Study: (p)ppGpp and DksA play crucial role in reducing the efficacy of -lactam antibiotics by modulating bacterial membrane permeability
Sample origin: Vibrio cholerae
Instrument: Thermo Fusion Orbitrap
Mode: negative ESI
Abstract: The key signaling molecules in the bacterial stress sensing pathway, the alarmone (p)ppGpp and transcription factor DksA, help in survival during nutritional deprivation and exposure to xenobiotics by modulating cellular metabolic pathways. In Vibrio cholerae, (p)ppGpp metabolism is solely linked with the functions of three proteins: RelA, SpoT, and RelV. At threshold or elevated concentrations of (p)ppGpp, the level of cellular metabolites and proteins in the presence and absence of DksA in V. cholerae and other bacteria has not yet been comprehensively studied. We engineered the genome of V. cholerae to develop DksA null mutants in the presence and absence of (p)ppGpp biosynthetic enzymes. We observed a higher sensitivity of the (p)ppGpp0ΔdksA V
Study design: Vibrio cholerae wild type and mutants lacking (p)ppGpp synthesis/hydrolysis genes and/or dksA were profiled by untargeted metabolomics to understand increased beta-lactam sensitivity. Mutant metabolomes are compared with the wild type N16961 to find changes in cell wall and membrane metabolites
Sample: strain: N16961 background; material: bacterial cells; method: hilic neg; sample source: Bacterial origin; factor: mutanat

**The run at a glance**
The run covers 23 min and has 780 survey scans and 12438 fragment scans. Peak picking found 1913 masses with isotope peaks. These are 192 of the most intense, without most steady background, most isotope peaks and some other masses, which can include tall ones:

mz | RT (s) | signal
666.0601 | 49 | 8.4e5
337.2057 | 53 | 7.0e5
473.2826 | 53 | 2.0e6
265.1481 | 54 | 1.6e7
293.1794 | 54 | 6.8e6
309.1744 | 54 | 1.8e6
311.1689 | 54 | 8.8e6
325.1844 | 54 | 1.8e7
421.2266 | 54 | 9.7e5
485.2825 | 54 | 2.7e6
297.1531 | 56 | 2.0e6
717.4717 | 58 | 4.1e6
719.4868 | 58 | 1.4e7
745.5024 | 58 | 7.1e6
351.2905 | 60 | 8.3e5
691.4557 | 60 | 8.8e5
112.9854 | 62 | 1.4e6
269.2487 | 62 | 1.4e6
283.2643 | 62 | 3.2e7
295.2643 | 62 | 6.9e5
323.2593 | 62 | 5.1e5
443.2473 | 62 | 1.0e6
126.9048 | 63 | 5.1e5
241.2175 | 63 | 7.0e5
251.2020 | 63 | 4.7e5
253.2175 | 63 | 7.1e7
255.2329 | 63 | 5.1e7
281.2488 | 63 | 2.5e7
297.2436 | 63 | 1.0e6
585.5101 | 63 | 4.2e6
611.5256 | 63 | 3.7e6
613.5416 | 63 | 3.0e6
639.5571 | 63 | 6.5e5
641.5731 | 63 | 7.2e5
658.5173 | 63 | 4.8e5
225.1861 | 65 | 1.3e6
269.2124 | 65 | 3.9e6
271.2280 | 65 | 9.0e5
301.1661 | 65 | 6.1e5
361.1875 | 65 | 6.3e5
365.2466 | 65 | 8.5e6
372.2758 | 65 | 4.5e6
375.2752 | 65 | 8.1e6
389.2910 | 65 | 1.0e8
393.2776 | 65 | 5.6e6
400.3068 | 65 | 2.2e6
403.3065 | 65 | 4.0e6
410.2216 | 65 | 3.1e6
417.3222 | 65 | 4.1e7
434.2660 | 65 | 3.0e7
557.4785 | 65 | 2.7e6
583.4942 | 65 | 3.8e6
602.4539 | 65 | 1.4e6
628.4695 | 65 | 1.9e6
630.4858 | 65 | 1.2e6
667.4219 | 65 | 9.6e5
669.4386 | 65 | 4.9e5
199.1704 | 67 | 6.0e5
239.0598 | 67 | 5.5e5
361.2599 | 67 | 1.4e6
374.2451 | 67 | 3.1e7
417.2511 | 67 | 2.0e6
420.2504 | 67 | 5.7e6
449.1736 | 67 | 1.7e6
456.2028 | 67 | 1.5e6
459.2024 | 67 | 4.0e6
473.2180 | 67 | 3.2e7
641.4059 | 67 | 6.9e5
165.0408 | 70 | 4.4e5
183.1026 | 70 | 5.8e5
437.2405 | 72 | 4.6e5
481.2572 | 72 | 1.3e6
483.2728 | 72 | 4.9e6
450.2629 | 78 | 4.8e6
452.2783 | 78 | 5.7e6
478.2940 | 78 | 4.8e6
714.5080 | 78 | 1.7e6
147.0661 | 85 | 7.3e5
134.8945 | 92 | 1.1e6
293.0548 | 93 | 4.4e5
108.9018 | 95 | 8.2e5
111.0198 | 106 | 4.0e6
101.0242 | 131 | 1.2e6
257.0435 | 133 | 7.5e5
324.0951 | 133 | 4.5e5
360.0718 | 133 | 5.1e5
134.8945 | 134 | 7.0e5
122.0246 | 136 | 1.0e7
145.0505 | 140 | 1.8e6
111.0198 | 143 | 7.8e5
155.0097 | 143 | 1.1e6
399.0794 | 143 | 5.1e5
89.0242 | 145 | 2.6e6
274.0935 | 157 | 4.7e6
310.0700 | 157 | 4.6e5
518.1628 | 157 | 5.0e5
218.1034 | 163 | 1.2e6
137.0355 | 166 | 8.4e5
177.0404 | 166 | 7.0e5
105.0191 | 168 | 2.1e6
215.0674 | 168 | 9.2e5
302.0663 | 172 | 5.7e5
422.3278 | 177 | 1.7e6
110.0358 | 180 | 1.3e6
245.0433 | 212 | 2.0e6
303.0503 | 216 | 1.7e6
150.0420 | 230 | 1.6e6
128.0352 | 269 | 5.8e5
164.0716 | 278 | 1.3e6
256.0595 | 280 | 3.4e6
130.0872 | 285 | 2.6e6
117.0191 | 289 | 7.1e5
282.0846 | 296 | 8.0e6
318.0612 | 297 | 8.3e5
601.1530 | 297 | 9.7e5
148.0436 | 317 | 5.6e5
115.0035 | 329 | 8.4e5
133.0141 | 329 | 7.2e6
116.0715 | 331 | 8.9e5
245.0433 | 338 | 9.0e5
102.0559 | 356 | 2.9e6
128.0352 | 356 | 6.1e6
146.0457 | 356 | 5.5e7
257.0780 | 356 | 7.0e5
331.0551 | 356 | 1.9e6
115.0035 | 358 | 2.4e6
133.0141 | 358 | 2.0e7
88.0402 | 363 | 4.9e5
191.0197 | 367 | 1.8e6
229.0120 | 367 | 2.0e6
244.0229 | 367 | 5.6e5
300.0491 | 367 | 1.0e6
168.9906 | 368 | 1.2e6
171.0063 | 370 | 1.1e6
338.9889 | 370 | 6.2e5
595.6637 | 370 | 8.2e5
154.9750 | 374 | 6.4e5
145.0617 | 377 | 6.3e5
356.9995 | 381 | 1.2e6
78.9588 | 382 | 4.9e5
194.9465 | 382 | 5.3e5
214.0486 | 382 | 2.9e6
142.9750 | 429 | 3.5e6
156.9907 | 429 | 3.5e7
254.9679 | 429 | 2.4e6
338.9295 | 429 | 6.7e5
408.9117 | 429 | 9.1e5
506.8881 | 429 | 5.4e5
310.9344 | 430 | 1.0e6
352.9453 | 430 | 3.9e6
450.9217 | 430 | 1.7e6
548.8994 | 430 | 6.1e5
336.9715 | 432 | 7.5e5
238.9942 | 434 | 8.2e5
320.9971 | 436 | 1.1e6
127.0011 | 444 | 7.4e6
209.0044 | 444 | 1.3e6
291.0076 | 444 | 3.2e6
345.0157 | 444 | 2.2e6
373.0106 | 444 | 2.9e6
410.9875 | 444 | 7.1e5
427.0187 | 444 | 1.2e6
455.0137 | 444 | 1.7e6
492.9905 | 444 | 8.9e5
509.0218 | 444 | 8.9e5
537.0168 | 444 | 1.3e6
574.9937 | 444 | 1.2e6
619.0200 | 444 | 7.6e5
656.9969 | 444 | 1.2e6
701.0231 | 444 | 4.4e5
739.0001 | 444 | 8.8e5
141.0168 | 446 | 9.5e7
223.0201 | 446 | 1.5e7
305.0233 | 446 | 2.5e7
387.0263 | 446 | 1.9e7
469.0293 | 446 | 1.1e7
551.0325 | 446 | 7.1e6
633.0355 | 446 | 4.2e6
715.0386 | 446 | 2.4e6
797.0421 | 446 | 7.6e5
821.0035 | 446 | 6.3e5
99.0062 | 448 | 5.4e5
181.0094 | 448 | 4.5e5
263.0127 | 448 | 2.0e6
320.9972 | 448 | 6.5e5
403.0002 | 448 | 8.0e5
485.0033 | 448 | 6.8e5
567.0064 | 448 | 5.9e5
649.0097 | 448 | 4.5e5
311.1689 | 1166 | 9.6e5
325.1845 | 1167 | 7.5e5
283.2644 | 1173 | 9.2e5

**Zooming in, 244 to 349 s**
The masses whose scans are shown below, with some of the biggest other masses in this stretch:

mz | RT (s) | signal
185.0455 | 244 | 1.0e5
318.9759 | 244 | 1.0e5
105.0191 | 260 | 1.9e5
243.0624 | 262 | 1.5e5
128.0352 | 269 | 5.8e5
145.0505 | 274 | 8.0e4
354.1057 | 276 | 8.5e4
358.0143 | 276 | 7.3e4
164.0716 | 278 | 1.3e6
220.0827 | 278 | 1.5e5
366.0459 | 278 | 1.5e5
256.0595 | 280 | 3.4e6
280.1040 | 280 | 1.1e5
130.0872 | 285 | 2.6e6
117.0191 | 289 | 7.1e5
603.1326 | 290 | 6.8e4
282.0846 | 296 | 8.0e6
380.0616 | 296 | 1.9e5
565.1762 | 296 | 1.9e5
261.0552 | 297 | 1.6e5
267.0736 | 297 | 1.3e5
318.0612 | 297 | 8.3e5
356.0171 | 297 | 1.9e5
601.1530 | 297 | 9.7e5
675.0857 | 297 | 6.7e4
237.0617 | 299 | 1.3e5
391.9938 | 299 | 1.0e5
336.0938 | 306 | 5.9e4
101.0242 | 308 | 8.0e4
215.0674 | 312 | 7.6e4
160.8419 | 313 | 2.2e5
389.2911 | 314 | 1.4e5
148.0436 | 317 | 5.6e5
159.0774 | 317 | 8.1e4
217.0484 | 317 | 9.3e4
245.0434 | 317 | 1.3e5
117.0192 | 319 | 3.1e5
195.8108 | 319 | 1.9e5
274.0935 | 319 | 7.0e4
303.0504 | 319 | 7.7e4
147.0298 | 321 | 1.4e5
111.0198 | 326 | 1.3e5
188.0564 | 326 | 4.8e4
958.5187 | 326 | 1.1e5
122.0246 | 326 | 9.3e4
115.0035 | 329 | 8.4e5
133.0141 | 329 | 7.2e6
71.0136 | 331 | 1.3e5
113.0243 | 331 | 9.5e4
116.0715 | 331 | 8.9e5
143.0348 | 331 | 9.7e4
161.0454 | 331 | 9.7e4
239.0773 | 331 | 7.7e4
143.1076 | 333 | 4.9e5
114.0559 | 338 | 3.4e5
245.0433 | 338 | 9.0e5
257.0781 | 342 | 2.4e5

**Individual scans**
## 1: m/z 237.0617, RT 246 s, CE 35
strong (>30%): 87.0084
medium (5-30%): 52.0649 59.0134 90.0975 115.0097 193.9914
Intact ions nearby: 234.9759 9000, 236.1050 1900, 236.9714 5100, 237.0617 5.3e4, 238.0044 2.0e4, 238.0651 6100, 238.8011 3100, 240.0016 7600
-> Likely formula C8H14O8 ([M-H]-, ion C8H13O8-).
Peaks:
- m/z 59.0134 C2H3O2-
- m/z 87.0084 C3H3O3-

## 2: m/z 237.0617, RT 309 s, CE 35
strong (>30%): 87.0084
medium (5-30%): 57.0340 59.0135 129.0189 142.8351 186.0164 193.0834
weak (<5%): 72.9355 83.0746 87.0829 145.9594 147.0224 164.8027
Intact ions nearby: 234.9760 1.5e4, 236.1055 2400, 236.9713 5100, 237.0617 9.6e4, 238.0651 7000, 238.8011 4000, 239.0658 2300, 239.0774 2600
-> Likely formula C8H14O8 ([M-H]-, ion C8H13O8-).
Chance of each structure for C8H14O8 [M-H]-:
- O=C(O)C(=O)CC(O)C(O)C(O)C(O)CO: 0.52
- 3-Deoxy-manno-oct-2-ulosonic acid, O=C(O)C1(O)CC(O)C(O)C(C(O)CO)O1: 0.26
- something else: 0.22
Peaks:
- m/z 57.0340 C3H5O-
- m/z 59.0135 C2H3O2-
- m/z 87.0084 C3H3O3-
- m/z 129.0189 C5H5O4-

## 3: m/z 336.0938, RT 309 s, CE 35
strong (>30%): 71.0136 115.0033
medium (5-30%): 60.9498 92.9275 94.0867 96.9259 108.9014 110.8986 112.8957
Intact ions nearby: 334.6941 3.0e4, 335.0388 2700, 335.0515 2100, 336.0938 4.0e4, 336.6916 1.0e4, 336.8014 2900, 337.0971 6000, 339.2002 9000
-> Formula candidates: C12H18NO10-, score 0.60. If right, neutral C12H19NO10, [M-H]-. If C12H18NO10-: assigned product ions: 115.0033 C4H3O4-, 71.0136 C3H3O2-.

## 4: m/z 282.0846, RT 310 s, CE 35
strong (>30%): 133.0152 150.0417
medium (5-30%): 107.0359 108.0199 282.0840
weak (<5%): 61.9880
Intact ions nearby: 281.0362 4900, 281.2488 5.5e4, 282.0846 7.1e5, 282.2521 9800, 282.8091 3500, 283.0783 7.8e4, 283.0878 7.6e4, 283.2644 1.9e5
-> Neutral formula C10H13N5O5 ([M-H]-); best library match Guanosine, SMILES Nc1nc(=O)c2ncn(C3OC(CO)C(O)C3O)c2[nH]1.
Peaks:
- m/z 107.0359 C4H3N4-
- m/z 108.0199 C4H2N3O-
- m/z 150.0417 C5H4N5O- from *n1cnc2c(=O)nc(N)[nH]c21
- m/z 282.0840 C10H12N5O5- (precursor)

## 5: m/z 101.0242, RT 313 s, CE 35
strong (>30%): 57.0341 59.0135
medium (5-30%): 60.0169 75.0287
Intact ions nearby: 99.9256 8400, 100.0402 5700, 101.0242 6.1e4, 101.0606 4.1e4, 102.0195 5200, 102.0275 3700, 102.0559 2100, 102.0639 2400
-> The ion is C4H5O3-.
Peaks:
- m/z 57.0341 C3H5O- (CO2 lost)
- m/z 59.0135 C2H3O2- (C2H2O lost)

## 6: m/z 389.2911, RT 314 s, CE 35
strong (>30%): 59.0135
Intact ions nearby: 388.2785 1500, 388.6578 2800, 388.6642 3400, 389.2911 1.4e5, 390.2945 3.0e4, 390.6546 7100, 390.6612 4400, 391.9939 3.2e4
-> The ion is C21H41O6-.
Peaks:
- m/z 59.0135 C2H3O2-

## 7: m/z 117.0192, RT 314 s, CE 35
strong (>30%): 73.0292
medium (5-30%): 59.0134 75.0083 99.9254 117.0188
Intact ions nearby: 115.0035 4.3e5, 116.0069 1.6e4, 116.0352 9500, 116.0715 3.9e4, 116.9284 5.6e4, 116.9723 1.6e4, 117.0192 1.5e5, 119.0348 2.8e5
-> The ion is C4H5O4-.
Peaks:
- m/z 59.0134 C2H3O2- (C2H2O2 lost)
- m/z 73.0292 C3H5O2- (CO2 lost)
- m/z 75.0083 C2H3O3- (C2H2O lost)
- m/z 117.0188 C4H5O4- (precursor)

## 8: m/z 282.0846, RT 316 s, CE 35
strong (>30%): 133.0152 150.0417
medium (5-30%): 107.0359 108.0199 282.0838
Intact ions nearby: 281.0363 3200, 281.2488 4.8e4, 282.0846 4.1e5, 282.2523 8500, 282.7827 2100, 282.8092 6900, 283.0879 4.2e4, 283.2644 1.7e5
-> Level 2: Guanosine | C10H13N5O5 | [M-H]- | Nc1nc(=O)c2ncn(C3OC(CO)C(O)C3O)c2[nH]1. Compound class: Nucleosides, nucleotides, and analogues / Purine nucleosides.
Peaks:
- m/z 107.0359 C4H3N4-
- m/z 108.0199 C4H2N3O-
- m/z 150.0417 C5H4N5O- from *n1cnc2c(=O)nc(N)[nH]c21
- m/z 282.0838 C10H12N5O5- (precursor)

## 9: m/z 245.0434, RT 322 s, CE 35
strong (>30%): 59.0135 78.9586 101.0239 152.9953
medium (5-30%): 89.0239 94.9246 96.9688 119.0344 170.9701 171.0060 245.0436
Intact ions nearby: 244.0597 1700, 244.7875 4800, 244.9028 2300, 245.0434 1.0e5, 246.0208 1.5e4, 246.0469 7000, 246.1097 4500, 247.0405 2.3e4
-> The ion is C6H14O8P-. Likely class: Organic phosphoric acids and derivatives.
Peaks:
- m/z 59.0135 C2H3O2-
- m/z 78.9586 O3P-
- m/z 89.0239 C3H5O3-
- m/z 96.9688 H2O4P-
- m/z 101.0239 C4H5O3-
- m/z 119.0344 C4H7O4-
- m/z 152.9953 C3H6O5P- (C3H8O3 lost)
- m/z 170.9701 C2H4O7P- (C4H10O lost)
- m/z 171.0060 C3H8O6P- (C3H6O2 lost)
- m/z 245.0436 C6H14O8P- (precursor)

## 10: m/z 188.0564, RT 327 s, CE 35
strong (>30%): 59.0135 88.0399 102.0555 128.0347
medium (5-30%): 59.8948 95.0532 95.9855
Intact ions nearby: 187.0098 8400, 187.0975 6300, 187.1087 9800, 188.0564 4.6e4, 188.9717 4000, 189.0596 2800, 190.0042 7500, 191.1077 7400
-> The ion is C7H10NO5-. Likely class: Carboxylic acids and derivatives.
Peaks:
- m/z 59.0135 C2H3O2-
- m/z 88.0399 C3H6NO2-
- m/z 95.9855 C4O3-•
- m/z 102.0555 C4H8NO2- (C3H2O3 lost)
- m/z 128.0347 C5H6NO3- (C2H4O2 lost)

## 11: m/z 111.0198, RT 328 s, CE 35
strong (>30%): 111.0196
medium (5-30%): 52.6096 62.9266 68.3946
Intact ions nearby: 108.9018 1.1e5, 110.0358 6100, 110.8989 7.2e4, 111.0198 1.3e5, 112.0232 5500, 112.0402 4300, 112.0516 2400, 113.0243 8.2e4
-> Best ion formula, uncertain: C4H3N2O2-. This scan alone may not settle the call.

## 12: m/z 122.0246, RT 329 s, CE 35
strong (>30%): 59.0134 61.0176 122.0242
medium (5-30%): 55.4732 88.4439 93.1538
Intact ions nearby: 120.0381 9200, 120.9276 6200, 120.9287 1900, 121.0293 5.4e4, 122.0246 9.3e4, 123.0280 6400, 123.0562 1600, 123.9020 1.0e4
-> Best ion formula, uncertain: C6H4NO2-. This scan alone may not settle the call.

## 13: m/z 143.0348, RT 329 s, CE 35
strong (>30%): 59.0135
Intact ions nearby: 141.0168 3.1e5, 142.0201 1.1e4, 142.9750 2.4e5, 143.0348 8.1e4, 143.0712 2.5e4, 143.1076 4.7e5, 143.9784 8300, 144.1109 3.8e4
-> The ion is C6H7O4-. This ion alone may not settle the call. The spectrum may be mixed.
Peaks:
- m/z 59.0135 C2H3O2- (C4H4O2 lost)

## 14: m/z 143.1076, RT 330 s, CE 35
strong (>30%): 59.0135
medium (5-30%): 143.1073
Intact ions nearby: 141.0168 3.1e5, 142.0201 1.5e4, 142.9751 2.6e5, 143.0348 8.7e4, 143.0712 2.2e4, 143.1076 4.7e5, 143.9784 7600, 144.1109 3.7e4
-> Likely formula C8H16O2 ([M-H]-, ion C8H15O2-). This scan alone may not settle the call.
Chance of each structure for C8H16O2 [M-H]-:
- Hexyl acetate, CCCCCCOC(C)=O: 0.22
- something else: 0.78
Peaks:
- m/z 59.0135 C2H3O2- (C6H12 lost)
- m/z 143.1073 C8H15O2- (precursor)

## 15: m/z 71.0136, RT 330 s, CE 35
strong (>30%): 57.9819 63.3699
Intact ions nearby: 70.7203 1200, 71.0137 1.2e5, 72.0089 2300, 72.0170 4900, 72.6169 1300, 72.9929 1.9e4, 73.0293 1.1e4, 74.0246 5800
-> Best ion formula, uncertain: C3H3O2-. May be an in-source fragment. Much of the strong signal is not assigned to this ion.

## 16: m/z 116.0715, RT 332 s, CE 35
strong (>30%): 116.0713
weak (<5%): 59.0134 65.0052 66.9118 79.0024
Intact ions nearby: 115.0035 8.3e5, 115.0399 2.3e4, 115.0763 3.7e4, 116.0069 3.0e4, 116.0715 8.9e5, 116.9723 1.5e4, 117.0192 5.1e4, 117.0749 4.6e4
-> Likely formula C5H11NO2 ([M-H]-, ion C5H10NO2-).

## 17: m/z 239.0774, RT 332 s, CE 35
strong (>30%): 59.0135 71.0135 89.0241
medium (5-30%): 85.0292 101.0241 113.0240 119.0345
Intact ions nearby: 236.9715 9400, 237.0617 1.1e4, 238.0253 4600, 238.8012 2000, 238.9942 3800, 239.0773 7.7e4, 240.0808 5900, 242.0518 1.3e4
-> The ion is C8H15O8-.
Peaks:
- m/z 59.0135 C2H3O2-
- m/z 71.0135 C3H3O2-
- m/z 85.0292 C4H5O2-
- m/z 89.0241 C3H5O3-
- m/z 101.0241 C4H5O3-
- m/z 113.0240 C5H5O3-
- m/z 119.0345 C4H7O4-

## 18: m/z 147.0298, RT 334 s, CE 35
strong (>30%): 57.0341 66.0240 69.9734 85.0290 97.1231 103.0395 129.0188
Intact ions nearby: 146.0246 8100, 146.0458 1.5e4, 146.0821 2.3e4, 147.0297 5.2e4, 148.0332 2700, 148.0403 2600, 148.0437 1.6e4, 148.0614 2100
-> Best ion formula, uncertain: C5H7O5-. This ion alone may not settle the call.
Peaks:
- m/z 57.0341 C3H5O- (C2H2O4 lost)
- m/z 85.0290 C4H5O2- (CH2O3 lost)
- m/z 103.0395 C4H7O3- (CO2 lost)
- m/z 129.0188 C5H5O4- (H2O lost)

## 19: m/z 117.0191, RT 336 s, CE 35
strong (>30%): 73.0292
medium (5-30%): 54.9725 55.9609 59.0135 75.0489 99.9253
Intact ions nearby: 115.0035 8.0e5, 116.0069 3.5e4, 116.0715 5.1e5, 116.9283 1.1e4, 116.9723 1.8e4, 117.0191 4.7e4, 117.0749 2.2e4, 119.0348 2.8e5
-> The ion is C4H5O4-.
Peaks:
- m/z 59.0135 C2H3O2- (C2H2O2 lost)
- m/z 73.0292 C3H5O2- (CO2 lost)

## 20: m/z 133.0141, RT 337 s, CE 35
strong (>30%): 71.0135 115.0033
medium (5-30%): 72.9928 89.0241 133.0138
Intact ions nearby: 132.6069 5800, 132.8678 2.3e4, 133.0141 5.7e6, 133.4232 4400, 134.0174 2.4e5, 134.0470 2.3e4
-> The ion is C4H5O5-. Likely class: Hydroxy acids and derivatives.
Peaks:
- m/z 71.0135 C3H3O2- (CH2O3 lost)
- m/z 72.9928 C2HO3- (C2H4O2 lost)
- m/z 89.0241 C3H5O3- (CO2 lost)
- m/z 115.0033 C4H3O4- (H2O lost)
- m/z 133.0138 C4H5O5- (precursor)

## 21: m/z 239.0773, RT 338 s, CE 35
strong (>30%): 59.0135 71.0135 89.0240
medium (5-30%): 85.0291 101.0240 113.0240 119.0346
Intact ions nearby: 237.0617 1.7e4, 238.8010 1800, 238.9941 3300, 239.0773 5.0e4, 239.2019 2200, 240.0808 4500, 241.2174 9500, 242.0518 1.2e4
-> The ion is C8H15O8-.
Peaks:
- m/z 59.0135 C2H3O2-
- m/z 71.0135 C3H3O2-
- m/z 85.0291 C4H5O2-
- m/z 89.0240 C3H5O3-
- m/z 101.0240 C4H5O3-
- m/z 113.0240 C5H5O3-
- m/z 119.0346 C4H7O4-

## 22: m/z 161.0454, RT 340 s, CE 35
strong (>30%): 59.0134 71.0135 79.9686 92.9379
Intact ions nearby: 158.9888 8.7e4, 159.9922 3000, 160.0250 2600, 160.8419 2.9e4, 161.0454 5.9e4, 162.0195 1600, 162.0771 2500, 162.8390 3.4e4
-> The ion is C6H9O5-.
Peaks:
- m/z 59.0134 C2H3O2-
- m/z 71.0135 C3H3O2- (C3H6O3 lost)

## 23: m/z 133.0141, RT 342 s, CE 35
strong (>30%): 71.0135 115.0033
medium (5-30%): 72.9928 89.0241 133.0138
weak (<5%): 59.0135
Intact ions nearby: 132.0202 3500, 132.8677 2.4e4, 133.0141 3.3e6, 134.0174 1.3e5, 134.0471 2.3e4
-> The ion is C4H5O5-. Likely class: Hydroxy acids and derivatives.
Peaks:
- m/z 59.0135 C2H3O2- (C2H2O3 lost)
- m/z 71.0135 C3H3O2- (CH2O3 lost)
- m/z 72.9928 C2HO3- (C2H4O2 lost)
- m/z 89.0241 C3H5O3- (CO2 lost)
- m/z 115.0033 C4H3O4- (H2O lost)
- m/z 133.0138 C4H5O5- (precursor)

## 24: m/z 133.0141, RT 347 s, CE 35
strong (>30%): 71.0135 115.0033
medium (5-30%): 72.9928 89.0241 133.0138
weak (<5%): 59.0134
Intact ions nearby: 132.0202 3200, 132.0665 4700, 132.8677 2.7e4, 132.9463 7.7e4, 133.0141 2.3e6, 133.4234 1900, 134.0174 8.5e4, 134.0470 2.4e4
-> The ion is C4H5O5-. Likely class: Hydroxy acids and derivatives.
Peaks:
- m/z 59.0134 C2H3O2- (C2H2O3 lost)
- m/z 71.0135 C3H3O2- (CH2O3 lost)
- m/z 72.9928 C2HO3- (C2H4O2 lost)
- m/z 89.0241 C3H5O3- (CO2 lost)
- m/z 115.0033 C4H3O4- (H2O lost)
- m/z 133.0138 C4H5O5- (precursor)

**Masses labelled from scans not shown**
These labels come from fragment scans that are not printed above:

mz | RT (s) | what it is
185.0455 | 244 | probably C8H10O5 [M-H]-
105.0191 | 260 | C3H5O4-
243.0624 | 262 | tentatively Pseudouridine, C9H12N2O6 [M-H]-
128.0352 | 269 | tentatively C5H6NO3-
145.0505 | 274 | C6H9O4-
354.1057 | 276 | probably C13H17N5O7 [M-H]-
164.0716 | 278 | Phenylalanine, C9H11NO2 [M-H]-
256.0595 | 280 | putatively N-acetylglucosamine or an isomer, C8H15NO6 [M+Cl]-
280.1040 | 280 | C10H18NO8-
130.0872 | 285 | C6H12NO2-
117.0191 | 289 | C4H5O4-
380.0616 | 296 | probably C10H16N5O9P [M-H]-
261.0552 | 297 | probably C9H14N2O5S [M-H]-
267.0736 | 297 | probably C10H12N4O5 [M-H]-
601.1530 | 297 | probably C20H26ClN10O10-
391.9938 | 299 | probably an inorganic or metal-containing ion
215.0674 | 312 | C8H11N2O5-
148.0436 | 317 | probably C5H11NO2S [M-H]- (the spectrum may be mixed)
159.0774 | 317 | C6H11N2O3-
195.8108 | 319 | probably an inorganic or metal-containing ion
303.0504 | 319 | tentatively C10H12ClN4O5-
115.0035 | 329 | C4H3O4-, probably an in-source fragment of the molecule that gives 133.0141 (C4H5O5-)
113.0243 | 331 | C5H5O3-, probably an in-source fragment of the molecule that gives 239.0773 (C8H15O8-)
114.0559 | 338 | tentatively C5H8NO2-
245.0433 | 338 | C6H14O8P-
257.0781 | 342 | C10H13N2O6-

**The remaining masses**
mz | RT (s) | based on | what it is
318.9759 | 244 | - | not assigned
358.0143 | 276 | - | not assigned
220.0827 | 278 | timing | probably [M-H]- of the molecule that gives 256.0595 (putatively N-acetylglucosamine or an isomer)
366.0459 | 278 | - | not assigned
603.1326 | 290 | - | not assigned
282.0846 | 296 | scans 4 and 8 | putatively Guanosine, C10H13N5O5 [M-H]-
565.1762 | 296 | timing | probably [2M-H]- of the molecule that gives 282.0846 (putatively Guanosine)
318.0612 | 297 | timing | probably [M+Cl]- of the molecule that gives 282.0846 (putatively Guanosine)
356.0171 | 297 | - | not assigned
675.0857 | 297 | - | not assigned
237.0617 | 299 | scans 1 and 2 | probably C8H14O8 [M-H]-
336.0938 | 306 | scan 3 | not assigned
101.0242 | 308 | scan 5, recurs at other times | C4H5O3- (perhaps background, or a peak's tail)
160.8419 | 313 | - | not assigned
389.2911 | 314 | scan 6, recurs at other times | C21H41O6- (perhaps background, or a peak's tail)
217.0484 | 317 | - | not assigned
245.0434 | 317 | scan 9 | C6H14O8P-
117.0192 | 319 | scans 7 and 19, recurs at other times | C4H5O4- (perhaps background, or a peak's tail)
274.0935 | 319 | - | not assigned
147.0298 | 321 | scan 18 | tentatively C5H7O5-
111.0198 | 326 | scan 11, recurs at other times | tentatively C4H3N2O2- (perhaps background, or a peak's tail)
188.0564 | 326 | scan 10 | C7H10NO5-
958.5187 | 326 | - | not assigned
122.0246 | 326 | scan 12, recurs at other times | tentatively C6H4NO2- (perhaps background, or a peak's tail)
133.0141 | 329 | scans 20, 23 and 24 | C4H5O5-
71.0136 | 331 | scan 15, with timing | C3H3O2-, probably an in-source fragment of the molecule that gives 133.0141 (C4H5O5-)
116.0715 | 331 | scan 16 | probably C5H11NO2 [M-H]-
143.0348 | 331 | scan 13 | probably C6H7O4- (the spectrum may be mixed)
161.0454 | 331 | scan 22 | C6H9O5-
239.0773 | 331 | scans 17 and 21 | C8H15O8-
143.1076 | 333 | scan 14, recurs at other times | probably C8H16O2 [M-H]- (perhaps background, or a peak's tail)

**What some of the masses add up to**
- At 280 s, 2 masses probably come from one molecule, putatively N-acetylglucosamine or an isomer (C8H15NO6): 256.0595 [M+Cl]- and 220.0827 [M-H]-.
- At 296 s, 3 masses probably come from one molecule, putatively Guanosine (C10H13N5O5): 282.0846 [M-H]-, 318.0612 [M+Cl]- and 565.1762 [2M-H]-.